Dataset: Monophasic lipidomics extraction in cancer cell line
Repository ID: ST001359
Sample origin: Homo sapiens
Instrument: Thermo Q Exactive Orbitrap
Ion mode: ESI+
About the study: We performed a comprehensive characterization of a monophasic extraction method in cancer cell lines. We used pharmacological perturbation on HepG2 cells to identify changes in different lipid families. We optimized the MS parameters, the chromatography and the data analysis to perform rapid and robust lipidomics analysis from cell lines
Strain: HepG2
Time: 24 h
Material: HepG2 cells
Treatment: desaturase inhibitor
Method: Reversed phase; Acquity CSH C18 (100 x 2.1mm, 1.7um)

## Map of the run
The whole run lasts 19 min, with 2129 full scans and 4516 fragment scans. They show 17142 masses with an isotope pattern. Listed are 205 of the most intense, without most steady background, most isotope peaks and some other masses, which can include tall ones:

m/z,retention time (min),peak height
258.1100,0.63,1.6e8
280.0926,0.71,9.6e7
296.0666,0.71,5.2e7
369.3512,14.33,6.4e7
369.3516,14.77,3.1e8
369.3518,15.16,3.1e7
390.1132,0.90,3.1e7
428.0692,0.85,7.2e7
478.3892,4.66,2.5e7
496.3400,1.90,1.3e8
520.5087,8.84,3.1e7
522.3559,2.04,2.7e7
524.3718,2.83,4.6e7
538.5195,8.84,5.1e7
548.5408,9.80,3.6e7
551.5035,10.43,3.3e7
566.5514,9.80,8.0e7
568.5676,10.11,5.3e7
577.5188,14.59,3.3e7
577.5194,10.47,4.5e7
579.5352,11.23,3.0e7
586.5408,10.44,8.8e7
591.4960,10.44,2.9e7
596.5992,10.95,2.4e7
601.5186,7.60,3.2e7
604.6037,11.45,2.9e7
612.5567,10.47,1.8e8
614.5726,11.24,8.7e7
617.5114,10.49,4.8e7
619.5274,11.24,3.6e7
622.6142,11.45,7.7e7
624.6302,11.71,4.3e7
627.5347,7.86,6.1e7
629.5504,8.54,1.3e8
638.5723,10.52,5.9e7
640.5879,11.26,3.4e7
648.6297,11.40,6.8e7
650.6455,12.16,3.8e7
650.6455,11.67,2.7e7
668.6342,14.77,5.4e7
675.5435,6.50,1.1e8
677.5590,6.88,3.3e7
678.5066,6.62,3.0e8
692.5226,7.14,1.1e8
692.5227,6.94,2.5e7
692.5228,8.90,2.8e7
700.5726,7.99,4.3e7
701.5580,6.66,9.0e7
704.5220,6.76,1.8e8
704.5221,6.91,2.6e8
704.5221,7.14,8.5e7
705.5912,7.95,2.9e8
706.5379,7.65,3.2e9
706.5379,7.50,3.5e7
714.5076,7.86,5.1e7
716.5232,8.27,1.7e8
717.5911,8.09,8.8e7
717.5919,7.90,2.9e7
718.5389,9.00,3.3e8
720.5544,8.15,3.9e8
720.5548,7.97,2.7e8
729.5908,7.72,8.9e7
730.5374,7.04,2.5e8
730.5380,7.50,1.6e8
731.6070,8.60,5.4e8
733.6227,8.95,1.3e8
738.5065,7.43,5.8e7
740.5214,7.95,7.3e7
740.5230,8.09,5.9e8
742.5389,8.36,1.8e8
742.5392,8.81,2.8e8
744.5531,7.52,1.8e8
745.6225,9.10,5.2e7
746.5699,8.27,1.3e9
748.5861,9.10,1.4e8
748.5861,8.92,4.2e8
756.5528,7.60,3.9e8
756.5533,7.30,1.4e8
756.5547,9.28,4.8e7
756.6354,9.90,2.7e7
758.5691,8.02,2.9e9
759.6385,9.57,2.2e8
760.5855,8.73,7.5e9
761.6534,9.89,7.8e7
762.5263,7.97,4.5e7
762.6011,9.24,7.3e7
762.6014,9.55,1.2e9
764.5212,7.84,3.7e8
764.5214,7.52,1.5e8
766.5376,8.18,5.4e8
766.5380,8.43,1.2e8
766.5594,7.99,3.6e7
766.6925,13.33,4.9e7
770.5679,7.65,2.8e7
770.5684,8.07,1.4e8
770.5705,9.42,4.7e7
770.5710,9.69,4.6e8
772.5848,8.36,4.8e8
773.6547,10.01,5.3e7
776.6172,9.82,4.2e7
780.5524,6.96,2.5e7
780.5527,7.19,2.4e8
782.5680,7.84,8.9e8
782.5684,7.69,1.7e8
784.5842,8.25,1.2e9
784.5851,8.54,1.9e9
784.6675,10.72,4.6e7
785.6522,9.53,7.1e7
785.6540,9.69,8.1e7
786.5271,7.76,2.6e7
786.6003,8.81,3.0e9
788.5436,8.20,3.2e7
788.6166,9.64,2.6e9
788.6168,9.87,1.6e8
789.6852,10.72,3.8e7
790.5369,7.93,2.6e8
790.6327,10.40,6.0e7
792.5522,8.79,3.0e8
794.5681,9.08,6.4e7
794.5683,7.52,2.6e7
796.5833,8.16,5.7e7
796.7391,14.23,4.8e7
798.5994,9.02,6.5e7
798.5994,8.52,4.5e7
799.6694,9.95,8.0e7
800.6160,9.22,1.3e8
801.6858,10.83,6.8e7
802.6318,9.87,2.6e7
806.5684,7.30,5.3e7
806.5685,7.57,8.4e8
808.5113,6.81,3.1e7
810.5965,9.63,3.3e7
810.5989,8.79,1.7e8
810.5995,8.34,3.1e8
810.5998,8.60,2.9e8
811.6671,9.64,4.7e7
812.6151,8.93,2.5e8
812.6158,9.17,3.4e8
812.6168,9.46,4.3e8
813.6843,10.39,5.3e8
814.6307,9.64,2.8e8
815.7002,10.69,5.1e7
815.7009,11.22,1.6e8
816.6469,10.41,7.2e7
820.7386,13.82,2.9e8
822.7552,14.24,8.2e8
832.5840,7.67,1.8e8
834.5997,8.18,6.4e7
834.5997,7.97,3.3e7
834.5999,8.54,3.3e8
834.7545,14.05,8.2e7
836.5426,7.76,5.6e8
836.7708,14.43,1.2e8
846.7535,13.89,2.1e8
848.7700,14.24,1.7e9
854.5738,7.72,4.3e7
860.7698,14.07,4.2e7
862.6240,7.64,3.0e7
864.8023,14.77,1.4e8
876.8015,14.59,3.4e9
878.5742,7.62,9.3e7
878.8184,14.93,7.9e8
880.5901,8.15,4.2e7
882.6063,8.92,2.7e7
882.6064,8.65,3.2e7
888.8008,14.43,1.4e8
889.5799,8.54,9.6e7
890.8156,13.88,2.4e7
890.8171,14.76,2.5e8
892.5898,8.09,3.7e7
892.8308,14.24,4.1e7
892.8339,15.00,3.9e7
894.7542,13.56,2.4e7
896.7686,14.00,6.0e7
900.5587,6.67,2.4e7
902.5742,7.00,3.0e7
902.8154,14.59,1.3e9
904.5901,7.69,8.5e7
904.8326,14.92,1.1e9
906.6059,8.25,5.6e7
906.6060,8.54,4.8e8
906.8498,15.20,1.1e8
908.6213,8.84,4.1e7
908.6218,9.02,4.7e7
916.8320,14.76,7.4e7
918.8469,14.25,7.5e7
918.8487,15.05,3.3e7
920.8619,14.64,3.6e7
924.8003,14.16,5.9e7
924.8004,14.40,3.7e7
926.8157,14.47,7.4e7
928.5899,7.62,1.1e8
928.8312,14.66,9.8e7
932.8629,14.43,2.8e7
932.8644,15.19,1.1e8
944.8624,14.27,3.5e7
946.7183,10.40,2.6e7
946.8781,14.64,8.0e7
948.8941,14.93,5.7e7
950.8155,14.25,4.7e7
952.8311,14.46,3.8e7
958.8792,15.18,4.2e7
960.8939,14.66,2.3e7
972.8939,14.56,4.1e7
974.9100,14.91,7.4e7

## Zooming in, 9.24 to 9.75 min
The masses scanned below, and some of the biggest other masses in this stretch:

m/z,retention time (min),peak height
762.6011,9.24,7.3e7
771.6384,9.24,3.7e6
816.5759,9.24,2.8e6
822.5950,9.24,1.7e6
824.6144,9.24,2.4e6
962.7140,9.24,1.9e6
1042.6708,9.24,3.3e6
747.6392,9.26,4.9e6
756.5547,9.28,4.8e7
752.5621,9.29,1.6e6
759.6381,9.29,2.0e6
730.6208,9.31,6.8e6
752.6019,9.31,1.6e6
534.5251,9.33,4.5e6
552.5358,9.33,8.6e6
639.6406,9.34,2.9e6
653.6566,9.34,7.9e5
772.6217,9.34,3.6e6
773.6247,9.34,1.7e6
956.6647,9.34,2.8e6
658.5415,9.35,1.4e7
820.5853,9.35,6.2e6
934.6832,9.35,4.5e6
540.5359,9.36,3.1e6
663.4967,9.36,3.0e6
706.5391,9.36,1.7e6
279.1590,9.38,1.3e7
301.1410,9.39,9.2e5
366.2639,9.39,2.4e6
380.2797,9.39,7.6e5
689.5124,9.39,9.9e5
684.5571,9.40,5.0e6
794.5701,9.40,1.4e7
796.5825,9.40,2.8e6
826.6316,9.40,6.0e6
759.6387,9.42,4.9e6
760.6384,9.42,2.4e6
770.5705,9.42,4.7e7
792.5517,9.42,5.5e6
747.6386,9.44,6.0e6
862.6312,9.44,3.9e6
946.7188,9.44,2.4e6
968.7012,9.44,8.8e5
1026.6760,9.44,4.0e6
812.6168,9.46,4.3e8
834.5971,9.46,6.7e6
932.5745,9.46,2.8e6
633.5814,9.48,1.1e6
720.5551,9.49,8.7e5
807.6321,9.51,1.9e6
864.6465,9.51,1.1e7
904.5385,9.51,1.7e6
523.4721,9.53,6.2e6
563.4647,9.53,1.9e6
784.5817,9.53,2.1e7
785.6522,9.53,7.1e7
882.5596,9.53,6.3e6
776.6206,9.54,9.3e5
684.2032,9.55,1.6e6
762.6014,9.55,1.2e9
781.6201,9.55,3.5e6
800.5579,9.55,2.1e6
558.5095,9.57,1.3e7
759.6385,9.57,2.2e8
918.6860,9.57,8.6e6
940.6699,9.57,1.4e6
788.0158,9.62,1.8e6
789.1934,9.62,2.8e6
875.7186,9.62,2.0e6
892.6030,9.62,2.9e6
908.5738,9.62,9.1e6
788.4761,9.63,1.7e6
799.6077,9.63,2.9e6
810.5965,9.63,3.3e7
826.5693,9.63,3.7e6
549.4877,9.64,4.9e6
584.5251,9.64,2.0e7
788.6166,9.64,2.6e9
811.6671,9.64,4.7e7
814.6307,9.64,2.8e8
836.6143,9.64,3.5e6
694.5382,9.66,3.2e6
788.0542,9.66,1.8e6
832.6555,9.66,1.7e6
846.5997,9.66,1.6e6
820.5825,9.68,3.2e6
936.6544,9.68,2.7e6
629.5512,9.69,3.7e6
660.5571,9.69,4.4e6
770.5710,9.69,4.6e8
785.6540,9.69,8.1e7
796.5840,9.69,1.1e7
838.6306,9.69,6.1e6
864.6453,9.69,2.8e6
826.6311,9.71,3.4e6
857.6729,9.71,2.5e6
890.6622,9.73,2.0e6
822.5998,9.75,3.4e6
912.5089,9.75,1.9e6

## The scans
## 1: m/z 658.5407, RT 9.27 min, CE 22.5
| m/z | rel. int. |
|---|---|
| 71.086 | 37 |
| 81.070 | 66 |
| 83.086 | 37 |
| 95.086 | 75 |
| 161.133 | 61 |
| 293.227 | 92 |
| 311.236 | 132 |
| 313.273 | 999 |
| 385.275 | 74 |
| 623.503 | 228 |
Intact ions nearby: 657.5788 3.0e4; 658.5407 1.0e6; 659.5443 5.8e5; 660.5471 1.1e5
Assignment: Lipid: DG 16:0_22:6 (C41H68O5, [M+NH4]+). Chain lengths come from the fragments; sn-positions and double-bond positions are open.
Peak formulas, by exact mass: 623.503: C41H67O4+ (H2O + NH3 lost); 385.275: C25H37O3+; 313.273: C19H37O3+; 311.236: C22H31O+; 293.227: C22H29+; 161.133: C12H17+; 95.086: C7H11+; 81.070: C6H9+

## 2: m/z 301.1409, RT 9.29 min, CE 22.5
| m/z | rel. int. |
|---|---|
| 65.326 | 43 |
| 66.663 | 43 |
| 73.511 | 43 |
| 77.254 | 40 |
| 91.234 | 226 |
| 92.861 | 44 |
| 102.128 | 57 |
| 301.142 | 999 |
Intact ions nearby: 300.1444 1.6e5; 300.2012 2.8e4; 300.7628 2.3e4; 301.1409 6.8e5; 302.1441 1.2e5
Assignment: Composition C16H22NaO4+; not identified further. This ion alone may not settle the call.

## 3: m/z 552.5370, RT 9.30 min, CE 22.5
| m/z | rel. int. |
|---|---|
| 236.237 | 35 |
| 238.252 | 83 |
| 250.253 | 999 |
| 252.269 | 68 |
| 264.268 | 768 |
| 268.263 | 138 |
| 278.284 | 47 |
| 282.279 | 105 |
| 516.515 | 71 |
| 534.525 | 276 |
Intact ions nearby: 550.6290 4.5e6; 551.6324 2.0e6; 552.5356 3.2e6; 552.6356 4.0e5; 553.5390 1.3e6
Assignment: ceramide; Cer 35:1;O2; C35H69NO3; [M+H]+.
Peak formulas, by exact mass: 534.525: C35H68NO2+ (H2O lost); 516.515: C35H66NO+ (2 H2O lost); 282.279: C18H36NO+; 278.284: C19H36N+; 268.263: C17H34NO+; 264.268: C18H34N+; 252.269: C17H34N+; 250.253: C17H32N+; 238.252: C16H32N+

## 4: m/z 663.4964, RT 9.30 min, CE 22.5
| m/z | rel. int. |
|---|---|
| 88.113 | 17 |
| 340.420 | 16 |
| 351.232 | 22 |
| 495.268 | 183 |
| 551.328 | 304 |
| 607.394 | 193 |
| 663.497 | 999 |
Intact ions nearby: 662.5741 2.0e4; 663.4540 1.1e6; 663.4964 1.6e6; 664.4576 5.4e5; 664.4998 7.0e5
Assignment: Comes out with scan 1, and together they fit one molecule, C41H68O5, as [M+NH4]+ there and [M+Na]+ here. The ion is then C41H68NaO5+.

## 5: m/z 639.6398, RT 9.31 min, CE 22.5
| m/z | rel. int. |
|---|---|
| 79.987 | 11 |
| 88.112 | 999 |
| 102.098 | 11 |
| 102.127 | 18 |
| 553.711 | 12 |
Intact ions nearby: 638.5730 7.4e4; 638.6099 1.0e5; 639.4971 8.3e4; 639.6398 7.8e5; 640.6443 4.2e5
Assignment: By mass alone: 88.112 C5H14N+. Ranked ion formulas (unconfirmed): C40H83N2O3+ 0.81. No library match.

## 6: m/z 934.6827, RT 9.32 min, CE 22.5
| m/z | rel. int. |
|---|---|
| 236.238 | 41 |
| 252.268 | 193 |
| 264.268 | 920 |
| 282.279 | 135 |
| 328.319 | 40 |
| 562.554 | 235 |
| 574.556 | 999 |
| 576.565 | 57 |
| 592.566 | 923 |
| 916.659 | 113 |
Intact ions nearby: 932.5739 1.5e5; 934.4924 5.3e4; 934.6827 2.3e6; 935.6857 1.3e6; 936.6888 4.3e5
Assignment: A weak lead: Hex2Cer 38:1;O3, C50H95NO14, [M+H]+. Confidence 0.76.
Peak formulas, by exact mass: 592.566: C38H74NO3+; 574.556: C38H72NO2+; 562.554: C37H72NO2+; 328.319: C20H42NO2+; 282.279: C18H36NO+; 264.268: C18H34N+; 252.268: C17H34N+; 236.238: C16H30N+

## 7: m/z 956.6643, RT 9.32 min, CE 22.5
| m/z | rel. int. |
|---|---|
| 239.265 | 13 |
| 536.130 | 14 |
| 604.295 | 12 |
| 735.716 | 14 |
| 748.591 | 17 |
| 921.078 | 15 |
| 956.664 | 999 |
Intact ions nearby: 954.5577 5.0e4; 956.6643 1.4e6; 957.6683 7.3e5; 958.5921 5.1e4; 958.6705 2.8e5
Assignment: Comes out with scan 6, and together they fit one molecule, C50H95NO14, as [M+H]+ there and [M+Na]+ here. That would make the ion C50H95NNaO14+.

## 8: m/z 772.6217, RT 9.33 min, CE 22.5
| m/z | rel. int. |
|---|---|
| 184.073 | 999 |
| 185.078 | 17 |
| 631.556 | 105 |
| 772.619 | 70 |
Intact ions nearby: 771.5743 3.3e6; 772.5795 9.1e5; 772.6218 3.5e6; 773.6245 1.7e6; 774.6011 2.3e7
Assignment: Likely the lipid PC O-36:2 (C44H86NO7P, [M+H]+). Confidence 0.90.
Peak formulas, by exact mass: 772.619: C44H87NO7P+ precursor; 184.073: C5H15NO4P+

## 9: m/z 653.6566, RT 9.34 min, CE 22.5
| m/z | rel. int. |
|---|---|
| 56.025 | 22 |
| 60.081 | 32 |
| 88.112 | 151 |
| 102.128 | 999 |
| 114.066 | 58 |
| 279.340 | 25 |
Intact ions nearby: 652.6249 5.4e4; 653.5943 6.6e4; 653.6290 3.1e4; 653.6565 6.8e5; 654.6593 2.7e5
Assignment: By mass alone: 114.066 C4H8N3O+, 102.128 C6H16N+, 88.112 C5H14N+. Ranked ion formulas (unconfirmed): C41H85N2O3+ 0.36. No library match.

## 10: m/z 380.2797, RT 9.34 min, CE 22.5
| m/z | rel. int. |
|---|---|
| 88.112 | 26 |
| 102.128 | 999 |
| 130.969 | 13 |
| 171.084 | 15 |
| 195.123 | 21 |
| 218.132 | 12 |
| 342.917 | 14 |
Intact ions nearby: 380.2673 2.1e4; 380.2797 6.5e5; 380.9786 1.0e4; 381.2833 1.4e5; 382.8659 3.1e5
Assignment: Ion formula probably C22H38NO4+. Confidence 0.53.
Peak formulas, by exact mass: 102.128: C6H16N+

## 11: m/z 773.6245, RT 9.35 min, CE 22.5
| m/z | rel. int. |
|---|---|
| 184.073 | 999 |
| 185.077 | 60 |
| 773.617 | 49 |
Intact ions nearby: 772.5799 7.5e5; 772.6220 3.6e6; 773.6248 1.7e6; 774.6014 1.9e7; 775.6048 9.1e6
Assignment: Likely the lipid PC O-36:2 (C44H86NO7P, [M+H]+). The selected precursor is its M+1 isotope peak. Confidence 0.90.

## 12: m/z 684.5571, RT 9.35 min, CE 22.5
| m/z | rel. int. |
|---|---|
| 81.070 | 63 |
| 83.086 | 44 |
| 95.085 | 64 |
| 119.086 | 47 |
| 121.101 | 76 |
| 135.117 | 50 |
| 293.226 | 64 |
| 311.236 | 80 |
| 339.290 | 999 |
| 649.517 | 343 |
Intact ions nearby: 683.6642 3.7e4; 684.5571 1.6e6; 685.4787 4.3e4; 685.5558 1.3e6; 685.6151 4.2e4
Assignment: Level 3: DG 18:1_22:6 | C43H70O5 | [M+NH4]+. Chain lengths come from the fragments; sn-positions and double-bond positions are open.
Peak formulas, by exact mass: 649.517: C43H69O4+ (H2O + NH3 lost); 339.290: C21H39O3+; 311.236: C22H31O+; 293.226: C22H29+; 135.117: C10H15+; 121.101: C9H13+; 119.086: C9H11+; 95.085: C7H11+; 83.086: C6H11+; 81.070: C6H9+

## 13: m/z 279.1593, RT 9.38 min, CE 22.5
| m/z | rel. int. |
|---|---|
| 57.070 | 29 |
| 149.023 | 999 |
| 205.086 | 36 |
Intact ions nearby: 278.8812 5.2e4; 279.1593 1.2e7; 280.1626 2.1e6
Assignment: Likely formula C16H22O4 ([M+H]+, ion C16H23O4+). Confidence 0.74. Class: Benzene and substituted derivatives.
Peak formulas, by exact mass: 149.023: C8H5O3+ (C8H18O lost)
Chance of each structure for C16H22O4 [M+H]+: Dibutyl phthalate, CCCCOC(=O)c1ccccc1C(=O)OCCCC 44%; Diisobutyl phthalate, CC(C)COC(=O)c1ccccc1C(=O)OCC(C)C 7%; Butyl isobutyl phthalate, CCCCOC(=O)c1ccccc1C(=O)OCC(C)C 6%; Octyl hydrogen phthalate, CCCCCCCCOC(=O)c1ccccc1C(=O)O 4%; something else 39%

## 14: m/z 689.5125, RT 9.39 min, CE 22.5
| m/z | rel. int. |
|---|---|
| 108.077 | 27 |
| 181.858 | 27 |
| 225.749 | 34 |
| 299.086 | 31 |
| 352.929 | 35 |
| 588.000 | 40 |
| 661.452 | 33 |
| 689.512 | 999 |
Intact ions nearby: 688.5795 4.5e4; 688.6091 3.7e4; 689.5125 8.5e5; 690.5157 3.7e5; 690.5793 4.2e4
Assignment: Elutes with scan 12, and the two masses fit one molecule, C43H70O5, as [M+NH4]+ there and [M+Na]+ here. That would make the ion C43H70NaO5+.

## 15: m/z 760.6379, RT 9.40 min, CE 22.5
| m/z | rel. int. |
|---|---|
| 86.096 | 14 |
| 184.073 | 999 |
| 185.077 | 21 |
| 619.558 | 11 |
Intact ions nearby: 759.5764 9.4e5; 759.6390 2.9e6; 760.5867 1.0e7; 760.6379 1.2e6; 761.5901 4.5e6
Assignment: Lipid SM 38:1;O2 (C43H87N2O6P, [M+H]+); chains and positions are not fixed. The selected precursor is its M+1 isotope peak. Confidence 0.93. The spectrum may be mixed.

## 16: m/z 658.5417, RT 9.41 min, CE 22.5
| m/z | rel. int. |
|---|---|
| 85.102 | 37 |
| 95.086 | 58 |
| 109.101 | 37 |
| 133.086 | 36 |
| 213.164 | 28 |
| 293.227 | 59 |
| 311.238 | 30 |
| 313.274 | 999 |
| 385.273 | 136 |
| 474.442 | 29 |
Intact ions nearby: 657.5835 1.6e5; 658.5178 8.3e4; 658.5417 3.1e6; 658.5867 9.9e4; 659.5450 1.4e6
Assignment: Likely formula C41H68O5 ([M+NH4]+, ion C41H72NO5+). Confidence 0.94.
Peak formulas, by exact mass: 385.273: C25H37O3+; 313.274: C19H37O3+; 293.227: C22H29+; 95.086: C7H11+

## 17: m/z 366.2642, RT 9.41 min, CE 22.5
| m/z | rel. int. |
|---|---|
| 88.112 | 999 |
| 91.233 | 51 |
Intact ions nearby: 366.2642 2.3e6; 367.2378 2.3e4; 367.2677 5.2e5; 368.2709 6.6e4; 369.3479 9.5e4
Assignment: Composition C21H36NO4+; not identified further. A better scan would help confirm this. Confidence 0.90.
Peak formulas, by exact mass: 88.112: C5H14N+

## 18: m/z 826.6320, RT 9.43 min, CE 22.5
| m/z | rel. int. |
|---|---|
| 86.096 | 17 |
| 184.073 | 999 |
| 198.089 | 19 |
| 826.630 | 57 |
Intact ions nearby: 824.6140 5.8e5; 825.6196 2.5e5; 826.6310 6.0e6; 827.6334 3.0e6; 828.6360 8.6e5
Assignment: Likely formula C47H88NO8P ([M+H]+, ion C47H89NO8P+). Confidence 0.71.
Peak formulas, by exact mass: 826.630: C47H89NO8P+ precursor; 184.073: C5H15NO4P+

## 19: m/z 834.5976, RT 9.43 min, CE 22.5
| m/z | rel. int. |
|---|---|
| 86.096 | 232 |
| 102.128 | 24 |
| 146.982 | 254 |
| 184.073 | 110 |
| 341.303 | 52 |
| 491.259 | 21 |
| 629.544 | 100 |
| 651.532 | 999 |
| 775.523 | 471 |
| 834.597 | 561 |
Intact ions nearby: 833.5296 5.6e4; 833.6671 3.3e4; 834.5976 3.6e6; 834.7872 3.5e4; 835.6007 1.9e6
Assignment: Likely the lipid PC 38:3 (C46H86NO8P, [M+Na]+). This ion alone may not settle the call. Confidence 0.83.
Peak formulas, by exact mass: 834.597: C46H86NNaO8P+ precursor; 775.523: C43H77NaO8P+ (C3H9N lost); 341.303: C21H41O3+; 146.982: C2H5NaO4P+; 86.096: C5H12N+

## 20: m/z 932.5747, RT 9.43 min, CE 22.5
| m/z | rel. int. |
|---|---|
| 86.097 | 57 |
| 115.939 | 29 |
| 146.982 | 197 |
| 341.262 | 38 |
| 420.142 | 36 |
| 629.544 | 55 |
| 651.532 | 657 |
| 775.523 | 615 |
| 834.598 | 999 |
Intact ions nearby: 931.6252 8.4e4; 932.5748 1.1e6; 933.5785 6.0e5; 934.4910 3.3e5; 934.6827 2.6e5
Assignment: Losses from the precursor: H3PO4 to 834.598. By mass alone: 86.097 C5H12N+. No confident formula. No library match.

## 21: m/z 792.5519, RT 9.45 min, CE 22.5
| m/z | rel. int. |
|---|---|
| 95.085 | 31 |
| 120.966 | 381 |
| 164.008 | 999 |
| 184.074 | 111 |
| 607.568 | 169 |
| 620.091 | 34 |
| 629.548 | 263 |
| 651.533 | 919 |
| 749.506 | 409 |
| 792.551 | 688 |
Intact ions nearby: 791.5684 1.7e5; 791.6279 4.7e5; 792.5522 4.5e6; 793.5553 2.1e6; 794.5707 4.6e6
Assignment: Composition C43H80NNaO8P+; not identified further. Confidence 0.96.
Peak formulas, by exact mass: 792.551: C43H80NNaO8P+ precursor; 749.506: C41H75NaO8P+ (C2H5N lost); 164.008: C2H8NNaO4P+

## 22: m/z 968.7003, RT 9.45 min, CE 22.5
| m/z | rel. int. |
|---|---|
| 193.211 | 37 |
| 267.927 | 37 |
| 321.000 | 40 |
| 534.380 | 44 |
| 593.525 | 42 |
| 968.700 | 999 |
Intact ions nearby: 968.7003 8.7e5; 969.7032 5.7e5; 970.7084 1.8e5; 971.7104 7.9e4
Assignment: Composition C52H99NNaO13+; not identified further. This ion alone may not settle the call.

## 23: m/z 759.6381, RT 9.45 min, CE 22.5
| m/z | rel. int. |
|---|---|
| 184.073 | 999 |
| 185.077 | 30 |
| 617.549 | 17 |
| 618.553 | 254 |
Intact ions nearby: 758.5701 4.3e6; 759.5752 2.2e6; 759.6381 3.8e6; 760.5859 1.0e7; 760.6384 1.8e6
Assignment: Likely formula C43H87N2O6P ([M+H]+, ion C43H88N2O6P+). Confidence 0.97.
Peak formulas, by exact mass: 184.073: C5H15NO4P+

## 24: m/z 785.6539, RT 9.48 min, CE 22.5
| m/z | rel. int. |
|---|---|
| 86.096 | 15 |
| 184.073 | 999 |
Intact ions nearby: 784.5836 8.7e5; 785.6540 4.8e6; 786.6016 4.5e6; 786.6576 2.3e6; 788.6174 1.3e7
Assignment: Likely the lipid SM 40:2;O2 (C45H89N2O6P, [M+H]+). Confidence 0.89.
Peak formulas, by exact mass: 184.073: C5H15NO4P+

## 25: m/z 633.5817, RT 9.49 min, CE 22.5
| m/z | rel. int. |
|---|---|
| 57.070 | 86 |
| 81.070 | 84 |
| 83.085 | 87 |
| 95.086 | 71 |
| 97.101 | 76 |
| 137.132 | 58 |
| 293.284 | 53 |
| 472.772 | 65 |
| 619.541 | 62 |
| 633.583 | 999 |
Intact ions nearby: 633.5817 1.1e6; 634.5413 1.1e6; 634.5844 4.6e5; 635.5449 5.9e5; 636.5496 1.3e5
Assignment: Ion formula probably C41H77O4+.
Peak formulas, by exact mass: 633.583: C41H77O4+ precursor; 293.284: C20H37O+; 137.132: C10H17+; 97.101: C7H13+; 95.086: C7H11+; 83.085: C6H11+; 81.070: C6H9+; 57.070: C4H9+

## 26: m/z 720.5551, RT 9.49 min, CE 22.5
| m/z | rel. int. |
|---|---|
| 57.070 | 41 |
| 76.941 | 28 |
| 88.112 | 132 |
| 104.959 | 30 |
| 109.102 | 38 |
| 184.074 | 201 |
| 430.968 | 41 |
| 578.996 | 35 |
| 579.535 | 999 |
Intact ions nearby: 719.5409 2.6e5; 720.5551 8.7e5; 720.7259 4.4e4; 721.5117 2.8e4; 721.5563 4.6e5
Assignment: Composition C39H79NO8P+; not identified further. Confidence 1.00.
Peak formulas, by exact mass: 579.535: C37H71O4+ (C2H8NO4P lost); 184.074: C5H15NO4P+; 88.112: C5H14N+; 57.070: C4H9+

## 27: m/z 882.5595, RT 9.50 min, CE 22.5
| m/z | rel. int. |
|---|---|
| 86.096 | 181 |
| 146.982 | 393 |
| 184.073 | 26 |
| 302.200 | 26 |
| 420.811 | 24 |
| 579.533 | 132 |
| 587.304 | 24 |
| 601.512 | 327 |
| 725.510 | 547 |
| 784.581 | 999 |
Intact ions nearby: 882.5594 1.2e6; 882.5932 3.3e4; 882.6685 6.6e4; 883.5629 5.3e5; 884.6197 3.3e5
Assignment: Losses from the precursor: H3PO4 to 784.581. By mass alone: 86.096 C5H12N+. No confident formula. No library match.

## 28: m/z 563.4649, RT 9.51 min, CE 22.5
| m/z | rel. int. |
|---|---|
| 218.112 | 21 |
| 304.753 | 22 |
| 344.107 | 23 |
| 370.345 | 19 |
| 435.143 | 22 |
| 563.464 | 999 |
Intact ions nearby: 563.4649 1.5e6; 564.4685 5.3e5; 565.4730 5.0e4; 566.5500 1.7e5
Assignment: Composition C33H64NaO5+; not identified further. This ion alone may not settle the call.

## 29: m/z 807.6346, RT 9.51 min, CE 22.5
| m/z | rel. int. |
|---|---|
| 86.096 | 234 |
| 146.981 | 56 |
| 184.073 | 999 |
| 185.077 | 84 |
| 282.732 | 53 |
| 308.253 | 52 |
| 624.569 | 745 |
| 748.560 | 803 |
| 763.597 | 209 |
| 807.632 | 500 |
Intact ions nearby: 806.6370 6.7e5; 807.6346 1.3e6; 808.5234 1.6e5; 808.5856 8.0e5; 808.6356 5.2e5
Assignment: Appears at about the same time as scan 24, and together they fit one molecule, C45H89N2O6P, as [M+H]+ there and [M+Na]+ here. So this ion is probably C45H89N2NaO6P+.
Peak formulas, by exact mass: 807.632: C45H89N2NaO6P+ precursor; 763.597: C44H85NaO6P+ (CH4N2 lost); 748.560: C42H80NNaO6P+ (C3H9N lost); 146.981: C2H5NaO4P+; 86.096: C5H12N+

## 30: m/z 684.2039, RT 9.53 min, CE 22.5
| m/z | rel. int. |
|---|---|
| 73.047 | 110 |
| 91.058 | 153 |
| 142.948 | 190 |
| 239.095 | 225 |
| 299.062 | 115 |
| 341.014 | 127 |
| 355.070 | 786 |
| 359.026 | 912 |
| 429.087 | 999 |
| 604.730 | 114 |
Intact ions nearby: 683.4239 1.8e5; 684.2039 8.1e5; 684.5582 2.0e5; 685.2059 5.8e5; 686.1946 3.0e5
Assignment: Likely siloxane background ion. Confidence 0.95.

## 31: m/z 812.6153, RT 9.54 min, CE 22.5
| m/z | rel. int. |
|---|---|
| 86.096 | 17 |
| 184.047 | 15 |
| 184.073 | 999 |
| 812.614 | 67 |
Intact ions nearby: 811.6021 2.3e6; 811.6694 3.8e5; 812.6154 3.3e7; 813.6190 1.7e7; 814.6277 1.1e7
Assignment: Comes out with scan 19, and together they fit one molecule, C46H86NO8P, as [M+Na]+ there and [M+H]+ here. The ion is then C46H87NO8P+.
Peak formulas, by exact mass: 812.614: C46H87NO8P+ precursor; 184.073: C5H15NO4P+

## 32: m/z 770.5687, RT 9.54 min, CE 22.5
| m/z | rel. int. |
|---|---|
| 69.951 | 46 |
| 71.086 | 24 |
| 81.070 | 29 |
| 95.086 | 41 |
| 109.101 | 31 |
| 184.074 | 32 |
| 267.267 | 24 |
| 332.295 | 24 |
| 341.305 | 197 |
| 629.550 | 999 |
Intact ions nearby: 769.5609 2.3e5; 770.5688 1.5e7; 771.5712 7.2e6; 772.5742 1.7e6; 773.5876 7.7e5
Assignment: Fragments are those of a phosphatidylethanolamine. Mass fits PE 38:3, C43H80NO8P, as [M+H]+. Sum composition; the individual chains are not resolved.
Peak formulas, by exact mass: 629.550: C41H73O4+ (C2H8NO4P lost); 341.305: C21H41O3+; 95.086: C7H11+

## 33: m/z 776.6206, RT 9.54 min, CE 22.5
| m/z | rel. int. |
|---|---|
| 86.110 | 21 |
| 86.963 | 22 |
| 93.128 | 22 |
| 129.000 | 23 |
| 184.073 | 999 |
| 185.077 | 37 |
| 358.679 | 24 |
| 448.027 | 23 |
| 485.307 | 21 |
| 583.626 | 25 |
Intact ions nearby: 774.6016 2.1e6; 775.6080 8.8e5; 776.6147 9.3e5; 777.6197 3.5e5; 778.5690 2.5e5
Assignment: Level 3: PC 35:0 | C43H86NO8P | [M+H]+. Sum composition; the individual chains are not resolved.
Peak formulas, by exact mass: 184.073: C5H15NO4P+

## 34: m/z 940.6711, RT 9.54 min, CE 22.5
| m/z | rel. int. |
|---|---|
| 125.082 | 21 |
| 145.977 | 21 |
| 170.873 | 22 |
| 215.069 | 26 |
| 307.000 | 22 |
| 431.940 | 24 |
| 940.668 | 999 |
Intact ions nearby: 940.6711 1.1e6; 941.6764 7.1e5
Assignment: Composition C50H95NNaO13+; not identified further. This ion alone may not settle the call.

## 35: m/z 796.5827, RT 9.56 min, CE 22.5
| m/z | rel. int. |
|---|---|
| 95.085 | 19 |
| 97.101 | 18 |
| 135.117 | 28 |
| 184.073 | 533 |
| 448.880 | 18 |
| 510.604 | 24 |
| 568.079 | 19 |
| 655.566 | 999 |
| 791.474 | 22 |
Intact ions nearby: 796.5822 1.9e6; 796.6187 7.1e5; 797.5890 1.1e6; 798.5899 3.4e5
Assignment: Composition C45H83NO8P+; not identified further. Confidence 0.99. Class: Glycerophospholipids.
Peak formulas, by exact mass: 655.566: C43H75O4+ (C2H8NO4P lost); 184.073: C5H15NO4P+

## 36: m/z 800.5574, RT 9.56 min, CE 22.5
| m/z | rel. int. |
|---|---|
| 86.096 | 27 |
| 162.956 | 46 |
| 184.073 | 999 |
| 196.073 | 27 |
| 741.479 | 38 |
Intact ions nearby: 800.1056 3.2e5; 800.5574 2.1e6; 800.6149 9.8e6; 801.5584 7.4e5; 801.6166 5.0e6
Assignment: Likely the lipid PC 34:0 (C42H84NO8P, [M+K]+). This ion alone may not settle the call. Confidence 0.88. The spectrum may be mixed.
Peak formulas, by exact mass: 162.956: C2H5KO4P+

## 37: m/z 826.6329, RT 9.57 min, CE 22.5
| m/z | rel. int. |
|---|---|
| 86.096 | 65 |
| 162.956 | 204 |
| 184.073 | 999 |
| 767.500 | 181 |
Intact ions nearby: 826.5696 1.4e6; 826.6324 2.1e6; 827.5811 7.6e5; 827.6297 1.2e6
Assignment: Likely formula C47H88NO8P ([M+H]+, ion C47H89NO8P+). Confidence 0.91.
Peak formulas, by exact mass: 184.073: C5H15NO4P+; 86.096: C5H12N+

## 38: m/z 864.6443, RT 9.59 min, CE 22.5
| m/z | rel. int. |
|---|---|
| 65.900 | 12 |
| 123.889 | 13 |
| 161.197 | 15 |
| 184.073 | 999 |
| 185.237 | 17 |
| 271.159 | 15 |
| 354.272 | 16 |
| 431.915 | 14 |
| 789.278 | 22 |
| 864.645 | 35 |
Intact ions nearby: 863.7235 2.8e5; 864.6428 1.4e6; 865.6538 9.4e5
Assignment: Level 3: PC 42:5 | C50H90NO8P | [M+H]+. Only the total of carbons and double bonds is known.
Peak formulas, by exact mass: 864.645: C50H91NO8P+ precursor; 184.073: C5H15NO4P+

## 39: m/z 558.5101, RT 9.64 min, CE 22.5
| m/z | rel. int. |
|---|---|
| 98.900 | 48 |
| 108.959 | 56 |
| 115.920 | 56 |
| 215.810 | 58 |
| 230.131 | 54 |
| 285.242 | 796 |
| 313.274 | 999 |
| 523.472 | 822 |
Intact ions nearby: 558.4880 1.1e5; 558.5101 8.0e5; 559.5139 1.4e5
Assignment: Level 3: DG 14:0_16:0 | C33H64O5 | [M+NH4]+. The spectrum gives chain length, not branching or attachment site.
Peak formulas, by exact mass: 523.472: C33H63O4+ (H2O + NH3 lost); 313.274: C19H37O3+; 285.242: C17H33O3+

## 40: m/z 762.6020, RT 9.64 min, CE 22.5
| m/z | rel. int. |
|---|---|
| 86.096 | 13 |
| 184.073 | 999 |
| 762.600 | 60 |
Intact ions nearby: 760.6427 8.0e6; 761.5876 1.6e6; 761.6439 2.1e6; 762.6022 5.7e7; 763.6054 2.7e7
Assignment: Elutes with scan 36, and the two masses fit one molecule, C42H84NO8P, as [M+K]+ there and [M+H]+ here. So this ion is probably C42H85NO8P+.
Peak formulas, by exact mass: 762.600: C42H85NO8P+ precursor; 184.073: C5H15NO4P+

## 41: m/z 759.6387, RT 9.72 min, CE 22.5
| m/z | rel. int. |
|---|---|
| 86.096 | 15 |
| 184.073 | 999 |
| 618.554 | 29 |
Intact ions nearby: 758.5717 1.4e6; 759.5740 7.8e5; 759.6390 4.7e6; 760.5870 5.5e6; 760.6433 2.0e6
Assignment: Lipid SM 38:1;O2 (C43H87N2O6P, [M+H]+); chains and positions are not fixed. Confidence 1.00.
Peak formulas, by exact mass: 184.073: C5H15NO4P+

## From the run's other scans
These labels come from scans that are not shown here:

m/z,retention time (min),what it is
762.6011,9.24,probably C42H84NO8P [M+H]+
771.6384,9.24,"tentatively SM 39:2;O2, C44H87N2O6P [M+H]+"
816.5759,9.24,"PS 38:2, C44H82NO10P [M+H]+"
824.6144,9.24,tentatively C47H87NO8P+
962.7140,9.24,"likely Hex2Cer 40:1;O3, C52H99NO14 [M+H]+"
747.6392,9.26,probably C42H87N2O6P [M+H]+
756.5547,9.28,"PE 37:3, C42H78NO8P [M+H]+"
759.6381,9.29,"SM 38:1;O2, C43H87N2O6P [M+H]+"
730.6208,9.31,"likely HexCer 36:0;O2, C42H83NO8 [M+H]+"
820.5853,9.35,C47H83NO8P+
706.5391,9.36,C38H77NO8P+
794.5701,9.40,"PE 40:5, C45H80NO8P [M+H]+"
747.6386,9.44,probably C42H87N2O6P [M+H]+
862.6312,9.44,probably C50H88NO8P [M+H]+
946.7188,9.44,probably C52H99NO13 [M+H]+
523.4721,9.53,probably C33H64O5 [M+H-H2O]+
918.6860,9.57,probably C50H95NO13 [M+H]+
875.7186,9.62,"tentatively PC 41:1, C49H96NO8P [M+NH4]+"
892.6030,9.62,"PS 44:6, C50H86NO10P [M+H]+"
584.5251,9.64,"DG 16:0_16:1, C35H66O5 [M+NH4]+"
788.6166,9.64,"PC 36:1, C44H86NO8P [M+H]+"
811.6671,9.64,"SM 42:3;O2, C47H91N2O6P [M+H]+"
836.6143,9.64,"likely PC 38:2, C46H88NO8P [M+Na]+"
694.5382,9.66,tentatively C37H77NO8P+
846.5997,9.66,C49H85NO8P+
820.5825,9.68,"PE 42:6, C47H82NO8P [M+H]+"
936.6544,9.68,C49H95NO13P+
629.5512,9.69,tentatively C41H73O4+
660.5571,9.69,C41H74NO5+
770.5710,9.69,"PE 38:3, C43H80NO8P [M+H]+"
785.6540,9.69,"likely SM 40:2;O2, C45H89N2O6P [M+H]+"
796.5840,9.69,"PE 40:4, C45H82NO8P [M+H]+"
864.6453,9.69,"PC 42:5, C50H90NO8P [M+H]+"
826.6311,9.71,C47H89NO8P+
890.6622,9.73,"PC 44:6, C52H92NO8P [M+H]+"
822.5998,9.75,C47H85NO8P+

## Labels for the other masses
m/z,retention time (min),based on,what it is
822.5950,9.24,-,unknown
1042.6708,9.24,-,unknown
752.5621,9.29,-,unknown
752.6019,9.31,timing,probably [M+Na]+ of the molecule that gives 730.6208 (likely HexCer 36:0;O2)
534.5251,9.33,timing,probably [M+H-H2O]+ of the molecule that gives 552.5358 (Cer 35:1;O2)
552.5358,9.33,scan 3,"Cer 35:1;O2, C35H69NO3 [M+H]+"
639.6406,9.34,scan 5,unknown
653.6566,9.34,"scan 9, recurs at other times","unknown (perhaps background, or a peak's tail)"
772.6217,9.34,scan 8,"likely PC O-36:2, C44H86NO7P [M+H]+"
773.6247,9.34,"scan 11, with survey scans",probably an isotope peak of 772.6217
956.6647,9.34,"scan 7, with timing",probably [M+Na]+ of the molecule that gives 934.6832 (tentatively Hex2Cer 38:1;O3)
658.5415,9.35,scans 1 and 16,"DG 16:0_22:6, C41H68O5 [M+NH4]+"
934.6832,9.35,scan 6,"tentatively Hex2Cer 38:1;O3, C50H95NO14 [M+H]+"
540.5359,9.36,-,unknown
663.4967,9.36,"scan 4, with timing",probably [M+Na]+ of the molecule that gives 658.5415 (DG 16:0_22:6)
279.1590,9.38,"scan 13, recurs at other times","probably C16H22O4 [M+H]+ (perhaps background, or a peak's tail)"
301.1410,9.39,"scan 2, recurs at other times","probably C16H22NaO4+ (perhaps background, or a peak's tail)"
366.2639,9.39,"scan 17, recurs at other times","probably C21H36NO4+ (perhaps background, or a peak's tail)"
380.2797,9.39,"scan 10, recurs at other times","tentatively C22H38NO4+ (perhaps background, or a peak's tail)"
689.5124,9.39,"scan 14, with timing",probably [M+Na]+ of the molecule that gives 684.5571 (DG 18:1_22:6)
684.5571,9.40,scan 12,"DG 18:1_22:6, C43H70O5 [M+NH4]+"
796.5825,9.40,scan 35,C45H83NO8P+
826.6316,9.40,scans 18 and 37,probably C47H88NO8P [M+H]+
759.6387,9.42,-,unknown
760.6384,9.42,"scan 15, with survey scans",probably an isotope peak of 759.6387
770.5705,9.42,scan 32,"PE 38:3, C43H80NO8P [M+H]+"
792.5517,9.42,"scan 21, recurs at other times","C43H80NNaO8P+ (perhaps background, or a peak's tail)"
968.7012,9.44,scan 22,probably C52H99NNaO13+
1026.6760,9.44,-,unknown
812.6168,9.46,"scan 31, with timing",probably [M+H]+ of the molecule that gives 834.5971 (likely PC 38:3)
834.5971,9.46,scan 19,"likely PC 38:3, C46H86NO8P [M+Na]+"
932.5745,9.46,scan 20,unknown
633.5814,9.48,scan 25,tentatively C41H77O4+
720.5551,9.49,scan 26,C39H79NO8P+
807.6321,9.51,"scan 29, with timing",probably [M+Na]+ of the molecule that gives 785.6522 (likely SM 40:2;O2)
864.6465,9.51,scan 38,"PC 42:5, C50H90NO8P [M+H]+"
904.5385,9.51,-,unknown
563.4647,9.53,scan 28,probably C33H64NaO5+
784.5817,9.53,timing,probably [M+Na]+ of the molecule that gives 800.5579 (likely PC 34:0)
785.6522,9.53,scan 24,"likely SM 40:2;O2, C45H89N2O6P [M+H]+"
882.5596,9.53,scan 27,unknown
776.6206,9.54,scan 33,"PC 35:0, C43H86NO8P [M+H]+"
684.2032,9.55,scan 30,probably a siloxane background ion
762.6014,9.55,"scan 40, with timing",probably [M+H]+ of the molecule that gives 800.5579 (likely PC 34:0)
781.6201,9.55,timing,probably [M+Na]+ of the molecule that gives 759.6385 (SM 38:1;O2)
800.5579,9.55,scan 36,"likely PC 34:0, C42H84NO8P [M+K]+ (the spectrum may be mixed)"
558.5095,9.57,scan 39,"DG 14:0_16:0, C33H64O5 [M+NH4]+"
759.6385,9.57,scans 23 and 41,"SM 38:1;O2, C43H87N2O6P [M+H]+"
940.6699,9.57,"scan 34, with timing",probably [M+Na]+ of the molecule that gives 918.6860 (C50H95NO13)
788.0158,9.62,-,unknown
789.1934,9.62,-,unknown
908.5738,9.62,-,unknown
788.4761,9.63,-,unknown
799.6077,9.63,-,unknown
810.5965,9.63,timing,probably [M+Na]+ of the molecule that gives 788.6166 (PC 36:1)
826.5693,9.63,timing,probably [M+K]+ of the molecule that gives 788.6166 (PC 36:1)
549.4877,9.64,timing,probably [M+H-H2O]+ of the molecule that gives 584.5251 (DG 16:0_16:1)
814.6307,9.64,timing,probably [M+H]+ of the molecule that gives 836.6143 (likely PC 38:2)
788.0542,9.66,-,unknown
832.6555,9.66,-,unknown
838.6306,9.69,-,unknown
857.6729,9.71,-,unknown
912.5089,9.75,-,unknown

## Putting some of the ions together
- At 9.31 min, 2 masses probably come from one molecule, likely HexCer 36:0;O2 (C42H83NO8): 730.6208 [M+H]+ and 752.6019 [M+Na]+.
- At 9.33 min, 2 masses probably come from one molecule, Cer 35:1;O2 (C35H69NO3): 552.5358 [M+H]+ and 534.5251 [M+H-H2O]+.
- At 9.35 min, 2 masses probably come from one molecule, DG 16:0_22:6 (C41H68O5): 658.5415 [M+NH4]+ and 663.4967 [M+Na]+.
- At 9.35 min, 2 masses probably come from one molecule, tentatively Hex2Cer 38:1;O3 (C50H95NO14): 934.6832 [M+H]+ and 956.6647 [M+Na]+.
- At 9.40 min, 2 masses probably come from one molecule, DG 18:1_22:6 (C43H70O5): 684.5571 [M+NH4]+ and 689.5124 [M+Na]+.
- At 9.46 min, 2 masses probably come from one molecule, likely PC 38:3 (C46H86NO8P): 834.5971 [M+Na]+ and 812.6168 [M+H]+.
- At 9.53 min, 2 masses probably come from one molecule, likely SM 40:2;O2 (C45H89N2O6P): 785.6522 [M+H]+ and 807.6321 [M+Na]+.
- At 9.55 min, 3 masses probably come from one molecule, likely PC 34:0 (C42H84NO8P): 800.5579 [M+K]+, 762.6014 [M+H]+ and 784.5817 [M+Na]+.
- At 9.57 min, 2 masses probably come from one molecule, SM 38:1;O2 (C43H87N2O6P): 759.6385 [M+H]+ and 781.6201 [M+Na]+.
- At 9.57 min, 2 masses probably come from one molecule, C50H95NO13: 918.6860 [M+H]+ and 940.6699 [M+Na]+.
- At 9.64 min, 3 masses probably come from one molecule, PC 36:1 (C44H86NO8P): 788.6166 [M+H]+, 810.5965 [M+Na]+ and 826.5693 [M+K]+.
- At 9.64 min, 2 masses probably come from one molecule, DG 16:0_16:1 (C35H66O5): 584.5251 [M+NH4]+ and 549.4877 [M+H-H2O]+.
- At 9.64 min, 2 masses probably come from one molecule, likely PC 38:2 (C46H88NO8P): 836.6143 [M+Na]+ and 814.6307 [M+H]+.